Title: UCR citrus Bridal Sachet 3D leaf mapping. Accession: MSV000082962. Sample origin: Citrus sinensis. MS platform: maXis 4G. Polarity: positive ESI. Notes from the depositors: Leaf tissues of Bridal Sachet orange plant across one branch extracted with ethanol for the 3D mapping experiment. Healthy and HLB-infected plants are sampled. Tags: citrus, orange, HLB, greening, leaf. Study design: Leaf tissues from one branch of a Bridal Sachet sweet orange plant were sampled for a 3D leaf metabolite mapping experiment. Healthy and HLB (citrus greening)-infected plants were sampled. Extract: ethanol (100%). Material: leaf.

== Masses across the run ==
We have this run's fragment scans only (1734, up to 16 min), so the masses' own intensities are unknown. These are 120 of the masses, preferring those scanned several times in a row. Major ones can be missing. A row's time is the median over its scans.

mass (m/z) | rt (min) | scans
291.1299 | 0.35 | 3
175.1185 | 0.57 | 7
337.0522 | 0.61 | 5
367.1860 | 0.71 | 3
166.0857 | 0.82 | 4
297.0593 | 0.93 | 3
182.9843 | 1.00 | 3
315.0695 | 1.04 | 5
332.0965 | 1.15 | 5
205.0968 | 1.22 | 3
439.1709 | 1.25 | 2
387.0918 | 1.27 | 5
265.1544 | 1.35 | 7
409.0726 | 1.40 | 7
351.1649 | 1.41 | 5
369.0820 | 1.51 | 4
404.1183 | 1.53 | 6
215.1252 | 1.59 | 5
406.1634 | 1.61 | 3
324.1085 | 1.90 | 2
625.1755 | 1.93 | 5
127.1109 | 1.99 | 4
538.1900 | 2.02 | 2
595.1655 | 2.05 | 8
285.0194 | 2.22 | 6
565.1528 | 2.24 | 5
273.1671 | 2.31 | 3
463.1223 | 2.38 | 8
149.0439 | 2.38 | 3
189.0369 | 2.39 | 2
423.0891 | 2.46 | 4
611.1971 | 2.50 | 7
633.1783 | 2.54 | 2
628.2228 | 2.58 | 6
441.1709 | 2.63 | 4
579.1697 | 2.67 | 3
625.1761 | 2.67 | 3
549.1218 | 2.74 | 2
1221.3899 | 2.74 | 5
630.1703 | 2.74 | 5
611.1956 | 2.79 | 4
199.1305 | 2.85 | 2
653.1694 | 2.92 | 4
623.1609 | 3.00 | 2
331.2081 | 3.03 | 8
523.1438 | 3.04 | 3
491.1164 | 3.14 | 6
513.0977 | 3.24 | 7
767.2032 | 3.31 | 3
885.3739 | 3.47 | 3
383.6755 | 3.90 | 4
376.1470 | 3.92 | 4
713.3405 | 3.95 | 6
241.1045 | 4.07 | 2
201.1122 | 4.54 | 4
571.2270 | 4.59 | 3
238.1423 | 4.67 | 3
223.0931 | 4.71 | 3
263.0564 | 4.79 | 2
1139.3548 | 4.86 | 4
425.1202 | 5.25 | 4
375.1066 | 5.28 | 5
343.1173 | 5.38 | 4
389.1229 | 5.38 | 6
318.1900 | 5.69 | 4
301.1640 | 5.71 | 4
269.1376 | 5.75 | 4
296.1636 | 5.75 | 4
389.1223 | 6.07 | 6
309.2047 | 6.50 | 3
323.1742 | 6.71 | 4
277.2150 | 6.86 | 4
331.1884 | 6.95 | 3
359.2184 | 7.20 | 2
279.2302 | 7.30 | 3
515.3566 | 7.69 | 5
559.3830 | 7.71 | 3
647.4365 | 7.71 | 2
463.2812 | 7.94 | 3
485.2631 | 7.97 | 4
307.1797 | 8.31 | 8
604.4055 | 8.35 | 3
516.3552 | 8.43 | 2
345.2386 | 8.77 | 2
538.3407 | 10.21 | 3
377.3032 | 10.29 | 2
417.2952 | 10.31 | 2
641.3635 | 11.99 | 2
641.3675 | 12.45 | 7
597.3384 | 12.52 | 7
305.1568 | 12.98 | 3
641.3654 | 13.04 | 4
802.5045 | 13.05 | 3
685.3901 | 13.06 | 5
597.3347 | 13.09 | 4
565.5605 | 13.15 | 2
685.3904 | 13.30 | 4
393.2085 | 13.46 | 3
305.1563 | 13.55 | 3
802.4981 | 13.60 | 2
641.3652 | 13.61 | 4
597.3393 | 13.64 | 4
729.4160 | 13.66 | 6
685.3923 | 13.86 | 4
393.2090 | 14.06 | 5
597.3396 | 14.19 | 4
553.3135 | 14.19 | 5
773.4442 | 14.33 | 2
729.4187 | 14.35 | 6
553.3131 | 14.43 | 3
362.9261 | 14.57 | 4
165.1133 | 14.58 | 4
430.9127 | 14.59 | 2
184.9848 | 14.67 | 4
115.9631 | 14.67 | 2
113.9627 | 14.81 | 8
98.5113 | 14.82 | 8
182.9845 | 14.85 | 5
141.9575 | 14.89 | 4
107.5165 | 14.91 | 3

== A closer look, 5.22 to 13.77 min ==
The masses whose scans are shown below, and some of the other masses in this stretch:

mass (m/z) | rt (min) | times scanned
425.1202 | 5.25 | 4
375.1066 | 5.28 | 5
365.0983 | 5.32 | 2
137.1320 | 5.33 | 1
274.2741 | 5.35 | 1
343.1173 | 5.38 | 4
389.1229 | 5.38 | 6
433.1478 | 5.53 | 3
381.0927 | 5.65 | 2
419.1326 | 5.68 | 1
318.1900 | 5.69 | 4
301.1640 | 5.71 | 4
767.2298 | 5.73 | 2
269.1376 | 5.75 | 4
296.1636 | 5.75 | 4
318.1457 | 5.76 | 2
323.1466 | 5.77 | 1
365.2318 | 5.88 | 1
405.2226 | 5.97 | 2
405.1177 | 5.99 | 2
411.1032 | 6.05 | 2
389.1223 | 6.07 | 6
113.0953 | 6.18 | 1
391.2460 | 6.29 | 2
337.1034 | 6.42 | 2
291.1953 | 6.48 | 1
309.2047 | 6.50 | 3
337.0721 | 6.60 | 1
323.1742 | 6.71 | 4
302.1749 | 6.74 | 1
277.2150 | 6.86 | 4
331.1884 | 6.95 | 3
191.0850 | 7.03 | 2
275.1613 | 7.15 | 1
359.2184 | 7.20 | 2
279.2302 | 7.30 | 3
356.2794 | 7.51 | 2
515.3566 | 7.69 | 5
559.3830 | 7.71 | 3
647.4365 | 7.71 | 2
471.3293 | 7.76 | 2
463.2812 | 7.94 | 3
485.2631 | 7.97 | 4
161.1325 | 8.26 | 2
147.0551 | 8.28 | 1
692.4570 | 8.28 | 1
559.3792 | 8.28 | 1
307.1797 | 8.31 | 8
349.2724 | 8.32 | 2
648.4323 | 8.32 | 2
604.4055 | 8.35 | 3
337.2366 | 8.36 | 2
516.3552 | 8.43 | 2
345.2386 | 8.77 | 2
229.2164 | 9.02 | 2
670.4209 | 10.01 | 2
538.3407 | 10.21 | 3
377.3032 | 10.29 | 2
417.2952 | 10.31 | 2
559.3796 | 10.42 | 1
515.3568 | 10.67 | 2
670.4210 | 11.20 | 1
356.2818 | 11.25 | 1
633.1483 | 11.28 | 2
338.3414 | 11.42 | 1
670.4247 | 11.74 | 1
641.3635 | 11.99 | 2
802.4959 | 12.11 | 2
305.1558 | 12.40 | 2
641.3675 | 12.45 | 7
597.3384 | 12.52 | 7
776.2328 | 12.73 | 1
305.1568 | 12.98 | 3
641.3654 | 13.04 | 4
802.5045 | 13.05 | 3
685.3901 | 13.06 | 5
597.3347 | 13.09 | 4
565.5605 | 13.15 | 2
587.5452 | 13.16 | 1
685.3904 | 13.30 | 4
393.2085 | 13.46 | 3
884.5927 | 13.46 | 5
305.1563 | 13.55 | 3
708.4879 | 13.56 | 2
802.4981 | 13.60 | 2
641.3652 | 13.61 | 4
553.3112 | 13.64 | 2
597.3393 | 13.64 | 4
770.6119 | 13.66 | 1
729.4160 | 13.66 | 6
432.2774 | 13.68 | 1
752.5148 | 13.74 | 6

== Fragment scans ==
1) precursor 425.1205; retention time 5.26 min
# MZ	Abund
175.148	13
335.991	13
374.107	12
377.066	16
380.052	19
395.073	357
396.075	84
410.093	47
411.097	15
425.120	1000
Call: C21H22NaO8+; most likely C21H22O8 as [M+Na]+. No structure assigned. Likely class: Flavonoids. This scan alone may not settle the call.
Peak assignments: m/z 425.120 C21H22NaO8+ (precursor); m/z 395.073 C19H16NaO8+

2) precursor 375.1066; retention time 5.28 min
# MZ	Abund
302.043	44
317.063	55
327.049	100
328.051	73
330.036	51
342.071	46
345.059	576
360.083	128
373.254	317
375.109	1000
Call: C19H19O8+; most likely C19H18O8 as [M+H]+. No structure assigned.
Peak assignments: m/z 375.109 C19H19O8+ (precursor); m/z 345.059 C17H13O8+; m/z 327.049 C17H11O7+; m/z 317.063 C16H13O7+
Chance of each structure for C19H18O8 [M+H]+: COc1ccc(O)cc1-c1cc(=O)c2c(O)c(OC)c(OC)c(OC)c2o1 (0.11); Gardenin D, COc1ccc(-c2cc(=O)c3c(O)c(OC)c(OC)c(OC)c3o2)cc1O (0.09); 8-Methoxycirsilineol, COc1cc(-c2cc(=O)c3c(O)c(OC)c(OC)c(OC)c3o2)ccc1O (0.06); none of these (0.74)

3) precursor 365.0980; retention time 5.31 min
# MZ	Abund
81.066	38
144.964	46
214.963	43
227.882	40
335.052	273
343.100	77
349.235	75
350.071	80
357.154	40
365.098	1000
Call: Ion formula C19H18NaO6+; adduct and structure open.

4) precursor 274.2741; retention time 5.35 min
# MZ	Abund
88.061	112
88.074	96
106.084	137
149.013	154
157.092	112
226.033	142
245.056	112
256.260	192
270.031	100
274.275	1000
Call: Ion formula C16H36NO2+; adduct and structure open.

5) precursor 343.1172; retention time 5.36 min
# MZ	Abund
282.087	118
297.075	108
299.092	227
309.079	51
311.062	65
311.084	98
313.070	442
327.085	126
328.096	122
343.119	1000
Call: C19H19O6+; most likely C19H18O6 as [M+H]+. No structure assigned. Likely class: Flavonoids.
Peak assignments: m/z 343.119 C19H19O6+ (precursor); m/z 327.085 C18H15O6+; m/z 313.070 C17H13O6+; m/z 299.092 C17H15O5+; m/z 297.075 C17H13O5+
Chance of each structure for C19H18O6 [M+H]+: zapotin, COc1cccc(OC)c1-c1cc(=O)c2c(OC)c(OC)ccc2o1 (0.11); none of these (0.89)

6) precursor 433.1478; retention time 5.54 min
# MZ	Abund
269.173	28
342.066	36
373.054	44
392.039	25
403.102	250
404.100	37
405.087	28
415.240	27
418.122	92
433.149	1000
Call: C22H25O9+; most likely C22H24O9 as [M+H]+. No structure assigned. Likely class: Flavonoids.
Peak assignments: m/z 433.149 C22H25O9+ (precursor); m/z 403.102 C20H19O9+

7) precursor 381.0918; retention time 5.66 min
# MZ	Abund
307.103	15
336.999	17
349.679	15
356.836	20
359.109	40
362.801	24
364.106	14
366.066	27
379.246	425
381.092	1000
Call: Best ion formula, uncertain: C19H18NaO7+. This scan alone may not settle the call.

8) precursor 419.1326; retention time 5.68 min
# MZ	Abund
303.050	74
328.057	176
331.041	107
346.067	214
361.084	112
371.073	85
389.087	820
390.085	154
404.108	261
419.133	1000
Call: Tentatively 7-Hydroxy-3,3',4',5,6,8-hexamethoxyflavone, COc1ccc(-c2oc3c(OC)c(O)c(OC)c(OC)c3c(=O)c2OC)cc1OC or a related isomer (C21H22O9, [M+H]+). Likely class: Flavonoids.
Peak assignments: m/z 419.133 C21H23O9+ (precursor); m/z 389.087 C19H17O9+; m/z 371.073 C19H15O8+; m/z 331.041 C16H11O8+; m/z 303.050 C15H11O7+

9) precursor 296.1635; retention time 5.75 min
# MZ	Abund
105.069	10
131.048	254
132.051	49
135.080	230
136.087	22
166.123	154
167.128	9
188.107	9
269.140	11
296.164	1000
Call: [M+H]+ of C19H21NO2, probably Herclavine, COc1ccc(CCN(C)C(=O)C=Cc2ccccc2)cc1. Likely class: Cinnamic acids and derivatives.
Peak assignments: m/z 296.164 C19H22NO2+ (precursor); m/z 166.123 C10H16NO+; m/z 135.080 C9H11O+; m/z 131.048 C9H7O+; m/z 105.069 C8H9+ from *C=Cc1ccccc1
Chance of each structure for C19H21NO2 [M+H]+: Herclavine, COc1ccc(CCN(C)C(=O)C=Cc2ccccc2)cc1 (0.76); none of these (0.24)

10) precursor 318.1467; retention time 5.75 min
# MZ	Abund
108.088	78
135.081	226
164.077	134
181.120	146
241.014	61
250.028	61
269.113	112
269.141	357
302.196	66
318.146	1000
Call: Comes out with scan 9, and the two masses fit one molecule, C19H21NO2, as [M+H]+ there and [M+Na]+ here. [M+Na]+ of C19H21NO2, probably Herclavine, COc1ccc(CCN(C)C(=O)C=Cc2ccccc2)cc1. Likely class: Cinnamic acids and derivatives. This ion alone may not settle the call.
Peak assignments: m/z 318.146 C19H21NNaO2+ (precursor); m/z 135.081 C9H11O+

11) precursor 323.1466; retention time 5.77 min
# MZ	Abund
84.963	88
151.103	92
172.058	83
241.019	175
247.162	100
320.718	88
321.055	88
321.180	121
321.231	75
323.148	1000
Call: Ion formula C15H24NaO6+; adduct and structure open. This ion alone may not settle the call.

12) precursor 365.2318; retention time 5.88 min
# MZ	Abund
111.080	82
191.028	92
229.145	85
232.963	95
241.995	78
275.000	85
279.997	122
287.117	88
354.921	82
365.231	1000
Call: Ion formula C21H33O5+; adduct and structure open. This scan alone may not settle the call.

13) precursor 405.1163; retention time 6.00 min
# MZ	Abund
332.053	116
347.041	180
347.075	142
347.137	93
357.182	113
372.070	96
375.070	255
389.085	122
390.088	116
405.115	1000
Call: Best ion formula, uncertain: C20H21O9+. This scan alone may not settle the call.

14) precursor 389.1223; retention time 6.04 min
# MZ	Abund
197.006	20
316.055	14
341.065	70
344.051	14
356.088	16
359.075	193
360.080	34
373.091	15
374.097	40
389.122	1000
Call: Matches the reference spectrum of 5-Demethylnobiletin. Formula C20H20O8, ion [M+H]+, structure o1c(-c2ccc(OC)c(OC)c2)cc(=O)c2c(O)c(OC)c(OC)c(OC)c12. Belongs to Phenylpropanoids and polyketides > Flavonoids.
Peak assignments: m/z 389.122 C20H21O8+ (precursor); m/z 373.091 C19H17O8+; m/z 359.075 C18H15O8+; m/z 341.065 C18H13O7+; m/z 197.006 C8H5O6+

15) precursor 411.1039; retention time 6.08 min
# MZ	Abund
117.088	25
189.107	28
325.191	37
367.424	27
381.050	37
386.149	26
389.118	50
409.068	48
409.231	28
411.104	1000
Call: Appears at about the same time as scan 14, and the two masses fit one molecule, C20H20O8, as [M+H]+ there and [M+Na]+ here. So this ion is probably C20H20NaO8+.

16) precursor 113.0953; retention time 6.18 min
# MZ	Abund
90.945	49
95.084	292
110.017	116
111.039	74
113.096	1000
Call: C7H13O+; most likely C7H12O as [M+H]+. No structure assigned.

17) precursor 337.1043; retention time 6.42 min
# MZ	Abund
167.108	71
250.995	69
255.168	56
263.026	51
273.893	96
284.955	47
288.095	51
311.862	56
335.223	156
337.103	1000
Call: Best ion formula, uncertain: C18H18NaO5+. This ion alone may not settle the call.

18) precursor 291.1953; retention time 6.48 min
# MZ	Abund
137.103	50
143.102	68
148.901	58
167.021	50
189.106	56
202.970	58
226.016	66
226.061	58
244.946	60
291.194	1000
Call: Best ion formula, uncertain: C18H27O3+. This scan alone may not settle the call.

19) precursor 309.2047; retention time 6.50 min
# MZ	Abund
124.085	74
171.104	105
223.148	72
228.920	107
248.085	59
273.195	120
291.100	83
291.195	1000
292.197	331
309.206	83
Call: C18H29O4+; most likely C18H28O4 as [M+H]+. No structure assigned. This scan alone may not settle the call.
Peak assignments: m/z 309.206 C18H29O4+ (precursor); m/z 291.195 C18H27O3+; m/z 223.148 C17H19+

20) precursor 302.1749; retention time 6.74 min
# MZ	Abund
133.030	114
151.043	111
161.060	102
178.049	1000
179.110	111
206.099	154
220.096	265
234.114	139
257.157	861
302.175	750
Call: C18H24NO3+; most likely C18H23NO3 as [M+H]+. No structure assigned.
Peak assignments: m/z 302.175 C18H24NO3+ (precursor); m/z 234.114 C13H16NO3+; m/z 220.096 C12H14NO3+; m/z 178.049 C9H8NO3+; m/z 161.060 C10H9O2+

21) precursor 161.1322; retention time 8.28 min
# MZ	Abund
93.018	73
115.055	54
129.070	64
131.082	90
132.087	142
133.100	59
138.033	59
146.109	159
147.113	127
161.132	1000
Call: Best ion formula, uncertain: C12H17+.

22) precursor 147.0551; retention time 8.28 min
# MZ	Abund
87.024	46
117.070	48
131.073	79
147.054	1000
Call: Best ion formula, uncertain: C8H7N2O+.

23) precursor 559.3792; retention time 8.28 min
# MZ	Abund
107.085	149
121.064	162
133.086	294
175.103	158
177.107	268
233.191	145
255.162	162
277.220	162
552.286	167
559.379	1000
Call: Best ion formula, uncertain: C30H55O9+. This scan alone may not settle the call. Much of the strong signal is not assigned to this ion.

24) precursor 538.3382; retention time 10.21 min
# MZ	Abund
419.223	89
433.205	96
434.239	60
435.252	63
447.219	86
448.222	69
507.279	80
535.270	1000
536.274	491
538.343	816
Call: Likely siloxane background ion. This scan alone may not settle the call.

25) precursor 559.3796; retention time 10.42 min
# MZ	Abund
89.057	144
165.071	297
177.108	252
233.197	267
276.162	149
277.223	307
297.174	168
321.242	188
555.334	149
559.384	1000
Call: Best ion formula, uncertain: C30H55O9+. This scan alone may not settle the call. Much of the strong signal is not assigned to this ion.

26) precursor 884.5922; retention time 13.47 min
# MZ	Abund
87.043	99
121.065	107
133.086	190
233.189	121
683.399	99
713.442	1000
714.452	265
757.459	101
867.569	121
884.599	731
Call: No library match. Formula: undetermined. Neutral losses: NH3 to 867.569. Low-mass fragments fit 87.043 C4H7O2+.

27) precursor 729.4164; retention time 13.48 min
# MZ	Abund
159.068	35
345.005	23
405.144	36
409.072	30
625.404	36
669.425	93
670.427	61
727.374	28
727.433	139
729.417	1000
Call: Ion formula C36H66KO12+; adduct and structure open. This ion alone may not settle the call.

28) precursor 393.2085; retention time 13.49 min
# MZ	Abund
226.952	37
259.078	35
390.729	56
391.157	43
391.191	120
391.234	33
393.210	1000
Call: Best ion formula, uncertain: C16H34NaO9+. This ion alone may not settle the call.

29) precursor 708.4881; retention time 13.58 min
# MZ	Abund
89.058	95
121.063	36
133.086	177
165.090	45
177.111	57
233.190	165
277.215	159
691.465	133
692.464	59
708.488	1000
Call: Tentatively Octoxynol-11, CC(C)(C)CC(C)(C)c1ccc(OCCOCCOCCOCCOCCOCCOCCOCCOCCOCCOCCO)cc1 (C36H66O12, [M+NH4]+).
Peak assignments: m/z 708.488 C36H70NO12+ (precursor); m/z 691.465 C36H67O12+; m/z 277.215 C18H29O2+; m/z 233.190 C16H25O+; m/z 177.111 C8H17O4+; m/z 165.090 C10H13O2+; m/z 133.086 C6H13O3+; m/z 89.058 C4H9O2+
Chance of each structure for C36H66O12 [M+NH4]+: Octoxynol-11, CC(C)(C)CC(C)(C)c1ccc(OCCOCCOCCOCCOCCOCCOCCOCCOCCOCCOCCO)cc1 (0.51); CCCCCCCCc1ccc(OCCOCCOCCOCCOCCOCCOCCOCCOCCOCCOCCO)cc1 (0.11); none of these (0.38)

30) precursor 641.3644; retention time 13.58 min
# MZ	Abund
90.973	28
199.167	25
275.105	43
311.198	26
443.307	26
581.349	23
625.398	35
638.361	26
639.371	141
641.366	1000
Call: Ion formula C32H58KO10+; adduct and structure open. This ion alone may not settle the call.

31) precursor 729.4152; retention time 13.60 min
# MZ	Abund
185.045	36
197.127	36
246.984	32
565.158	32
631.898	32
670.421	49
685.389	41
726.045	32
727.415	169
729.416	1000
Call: Ion formula C36H66KO12+; adduct and structure open. This ion alone may not settle the call.

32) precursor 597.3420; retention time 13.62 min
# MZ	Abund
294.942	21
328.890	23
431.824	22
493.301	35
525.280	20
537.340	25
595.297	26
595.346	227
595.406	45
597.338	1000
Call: Ion formula C30H54KO9+; adduct and structure open. This ion alone may not settle the call.

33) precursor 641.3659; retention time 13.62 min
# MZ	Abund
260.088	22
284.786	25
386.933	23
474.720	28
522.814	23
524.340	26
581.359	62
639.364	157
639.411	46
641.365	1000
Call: Ion formula C32H58KO10+; adduct and structure open. This ion alone may not settle the call.

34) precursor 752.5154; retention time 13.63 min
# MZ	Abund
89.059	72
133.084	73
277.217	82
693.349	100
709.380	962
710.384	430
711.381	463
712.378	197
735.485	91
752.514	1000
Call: Ion formula C38H74NO13+; adduct and structure open. Much of the strong signal is not assigned to this ion.

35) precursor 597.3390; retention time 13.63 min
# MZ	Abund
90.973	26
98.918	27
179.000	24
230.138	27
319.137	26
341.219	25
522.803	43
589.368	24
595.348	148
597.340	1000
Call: Ion formula C30H54KO9+; adduct and structure open. This ion alone may not settle the call.

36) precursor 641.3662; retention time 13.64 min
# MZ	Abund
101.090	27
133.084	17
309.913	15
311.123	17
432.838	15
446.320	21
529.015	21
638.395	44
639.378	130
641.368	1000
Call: Ion formula C32H58KO10+; adduct and structure open. This ion alone may not settle the call.

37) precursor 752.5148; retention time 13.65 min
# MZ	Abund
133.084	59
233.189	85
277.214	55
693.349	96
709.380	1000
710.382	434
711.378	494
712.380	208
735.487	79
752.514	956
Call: Ion formula C38H74NO13+; adduct and structure open. Much of the strong signal is not assigned to this ion.

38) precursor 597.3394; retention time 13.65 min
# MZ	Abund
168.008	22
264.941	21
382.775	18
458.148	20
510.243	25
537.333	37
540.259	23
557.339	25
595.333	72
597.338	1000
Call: Ion formula C30H54KO9+; adduct and structure open. This ion alone may not settle the call.

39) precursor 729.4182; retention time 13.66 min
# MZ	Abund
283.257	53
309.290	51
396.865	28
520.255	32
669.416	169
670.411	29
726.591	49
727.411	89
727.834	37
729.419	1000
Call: Ion formula C36H66KO12+; adduct and structure open. This ion alone may not settle the call.

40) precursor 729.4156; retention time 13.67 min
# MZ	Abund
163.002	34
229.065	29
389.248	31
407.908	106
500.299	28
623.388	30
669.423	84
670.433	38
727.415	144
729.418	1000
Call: Ion formula C36H66KO12+; adduct and structure open. This ion alone may not settle the call.

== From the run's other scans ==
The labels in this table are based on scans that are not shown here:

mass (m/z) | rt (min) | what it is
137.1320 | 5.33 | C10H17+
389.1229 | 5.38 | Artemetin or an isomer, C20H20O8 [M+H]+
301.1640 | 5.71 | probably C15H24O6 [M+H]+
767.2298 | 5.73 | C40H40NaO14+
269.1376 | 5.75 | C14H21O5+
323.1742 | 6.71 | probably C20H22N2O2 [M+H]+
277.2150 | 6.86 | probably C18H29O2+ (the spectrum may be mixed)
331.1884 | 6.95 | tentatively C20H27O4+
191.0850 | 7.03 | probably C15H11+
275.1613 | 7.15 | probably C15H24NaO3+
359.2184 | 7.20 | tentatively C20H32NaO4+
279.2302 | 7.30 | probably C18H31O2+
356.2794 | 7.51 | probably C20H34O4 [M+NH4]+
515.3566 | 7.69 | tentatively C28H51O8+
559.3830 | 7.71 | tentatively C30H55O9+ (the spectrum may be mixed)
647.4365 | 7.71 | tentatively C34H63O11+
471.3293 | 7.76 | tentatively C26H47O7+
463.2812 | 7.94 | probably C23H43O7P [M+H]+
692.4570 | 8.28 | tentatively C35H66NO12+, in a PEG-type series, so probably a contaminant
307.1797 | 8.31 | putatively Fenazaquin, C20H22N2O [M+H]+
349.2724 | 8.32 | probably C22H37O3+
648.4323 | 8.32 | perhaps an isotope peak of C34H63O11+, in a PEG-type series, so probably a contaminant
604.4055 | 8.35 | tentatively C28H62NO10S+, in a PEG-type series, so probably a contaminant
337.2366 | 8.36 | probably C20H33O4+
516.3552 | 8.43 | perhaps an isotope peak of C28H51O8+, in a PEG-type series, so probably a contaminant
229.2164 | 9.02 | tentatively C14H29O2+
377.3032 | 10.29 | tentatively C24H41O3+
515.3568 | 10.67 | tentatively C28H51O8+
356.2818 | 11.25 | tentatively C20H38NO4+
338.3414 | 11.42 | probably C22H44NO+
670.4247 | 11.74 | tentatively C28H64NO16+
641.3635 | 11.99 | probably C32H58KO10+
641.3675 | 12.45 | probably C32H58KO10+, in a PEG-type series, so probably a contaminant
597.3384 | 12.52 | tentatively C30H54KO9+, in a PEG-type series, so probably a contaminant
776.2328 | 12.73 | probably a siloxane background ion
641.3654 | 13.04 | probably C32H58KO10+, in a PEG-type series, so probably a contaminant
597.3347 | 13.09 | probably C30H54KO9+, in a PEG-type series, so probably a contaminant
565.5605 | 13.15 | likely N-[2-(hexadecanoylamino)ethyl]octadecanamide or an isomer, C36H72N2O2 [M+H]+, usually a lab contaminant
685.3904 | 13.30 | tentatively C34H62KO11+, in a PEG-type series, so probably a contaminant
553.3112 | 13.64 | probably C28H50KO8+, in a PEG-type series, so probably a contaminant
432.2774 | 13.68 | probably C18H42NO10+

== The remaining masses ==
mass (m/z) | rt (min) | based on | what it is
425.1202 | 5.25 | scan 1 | probably C21H22O8 [M+Na]+
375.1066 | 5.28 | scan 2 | probably C19H18O8 [M+H]+
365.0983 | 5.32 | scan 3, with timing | probably [M+Na]+ of the molecule that gives 343.1173 (C19H18O6)
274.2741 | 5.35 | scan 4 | probably C16H36NO2+
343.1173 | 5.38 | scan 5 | probably C19H18O6 [M+H]+
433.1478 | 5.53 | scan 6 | probably C22H24O9 [M+H]+
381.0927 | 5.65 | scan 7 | tentatively C19H18NaO7+
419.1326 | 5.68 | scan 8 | tentatively 7-Hydroxy-3,3',4',5,6,8-hexamethoxyflavone or an isomer, C21H22O9 [M+H]+
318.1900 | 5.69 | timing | probably [M+NH4]+ of the molecule that gives 301.1640 (C15H24O6)
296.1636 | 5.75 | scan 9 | likely Herclavine, C19H21NO2 [M+H]+
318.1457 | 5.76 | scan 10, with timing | probably [M+Na]+ of the molecule that gives 296.1636 (likely Herclavine)
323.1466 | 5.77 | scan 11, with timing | probably [M+Na]+ of the molecule that gives 301.1640 (C15H24O6)
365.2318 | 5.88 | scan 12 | probably C21H33O5+
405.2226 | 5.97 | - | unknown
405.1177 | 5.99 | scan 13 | tentatively C20H21O9+
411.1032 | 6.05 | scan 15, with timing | probably [M+Na]+ of the molecule that gives 389.1223 (putatively 5-Demethylnobiletin)
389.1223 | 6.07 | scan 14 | putatively 5-Demethylnobiletin, C20H20O8 [M+H]+
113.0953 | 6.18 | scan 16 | probably C7H12O [M+H]+
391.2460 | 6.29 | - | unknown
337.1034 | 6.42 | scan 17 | tentatively C18H18NaO5+
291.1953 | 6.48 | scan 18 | tentatively C18H27O3+
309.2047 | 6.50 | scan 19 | probably C18H28O4 [M+H]+
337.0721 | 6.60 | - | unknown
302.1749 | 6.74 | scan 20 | probably C18H23NO3 [M+H]+
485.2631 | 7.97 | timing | probably [M+Na]+ of the molecule that gives 463.2812 (C23H43O7P)
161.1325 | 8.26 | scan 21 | tentatively C12H17+
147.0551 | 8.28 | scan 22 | tentatively C8H7N2O+
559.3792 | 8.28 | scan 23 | tentatively C30H55O9+ (the spectrum may be mixed)
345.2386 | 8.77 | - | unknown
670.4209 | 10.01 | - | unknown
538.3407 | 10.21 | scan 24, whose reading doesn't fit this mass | unknown
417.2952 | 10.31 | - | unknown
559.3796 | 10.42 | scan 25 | tentatively C30H55O9+ (the spectrum may be mixed)
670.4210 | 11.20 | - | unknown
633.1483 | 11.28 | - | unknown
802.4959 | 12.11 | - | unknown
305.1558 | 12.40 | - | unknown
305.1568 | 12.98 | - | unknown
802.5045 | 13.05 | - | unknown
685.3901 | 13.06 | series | likely a PEG-type polymer or detergent, one of a series with steps of C2H4O
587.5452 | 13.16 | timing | probably [M+Na]+ of the molecule that gives 565.5605 (likely N-[2-(hexadecanoylamino)ethyl]octadecanamide or an isomer), usually a lab contaminant
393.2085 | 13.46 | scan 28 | tentatively C16H34NaO9+
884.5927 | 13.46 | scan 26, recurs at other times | unknown (perhaps background, or a peak's tail)
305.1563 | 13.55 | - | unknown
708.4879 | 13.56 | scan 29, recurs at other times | tentatively Octoxynol-11, C36H66O12 [M+NH4]+, usually a lab contaminant (perhaps background, or a peak's tail)
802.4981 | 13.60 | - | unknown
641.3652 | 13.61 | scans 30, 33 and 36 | probably C32H58KO10+, in a PEG-type series, so probably a contaminant
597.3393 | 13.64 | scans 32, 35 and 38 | probably C30H54KO9+, in a PEG-type series, so probably a contaminant
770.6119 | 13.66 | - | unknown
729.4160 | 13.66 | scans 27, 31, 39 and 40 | probably C36H66KO12+, in a PEG-type series, so probably a contaminant
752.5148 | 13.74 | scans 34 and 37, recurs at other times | probably C38H74NO13+ (the spectrum may be mixed) (perhaps background, or a peak's tail)

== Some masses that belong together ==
- At 5.38 min, 2 masses probably come from one molecule, C19H18O6: 343.1173 [M+H]+ and 365.0983 [M+Na]+.
- At 5.71 min, 3 masses probably come from one molecule, C15H24O6: 301.1640 [M+H]+, 323.1466 [M+Na]+ and 318.1900 [M+NH4]+.
- At 5.75 min, 2 masses probably come from one molecule, likely Herclavine (C19H21NO2): 296.1636 [M+H]+ and 318.1457 [M+Na]+.
- At 6.07 min, 2 masses probably come from one molecule, putatively 5-Demethylnobiletin (C20H20O8): 389.1223 [M+H]+ and 411.1032 [M+Na]+.
- At 7.94 min, 2 masses probably come from one molecule, C23H43O7P: 463.2812 [M+H]+ and 485.2631 [M+Na]+.
- At 13.15 min, 2 masses probably come from one molecule, likely N-[2-(hexadecanoylamino)ethyl]octadecanamide or an isomer (C36H72N2O2), usually a lab contaminant: 565.5605 [M+H]+ and 587.5452 [M+Na]+.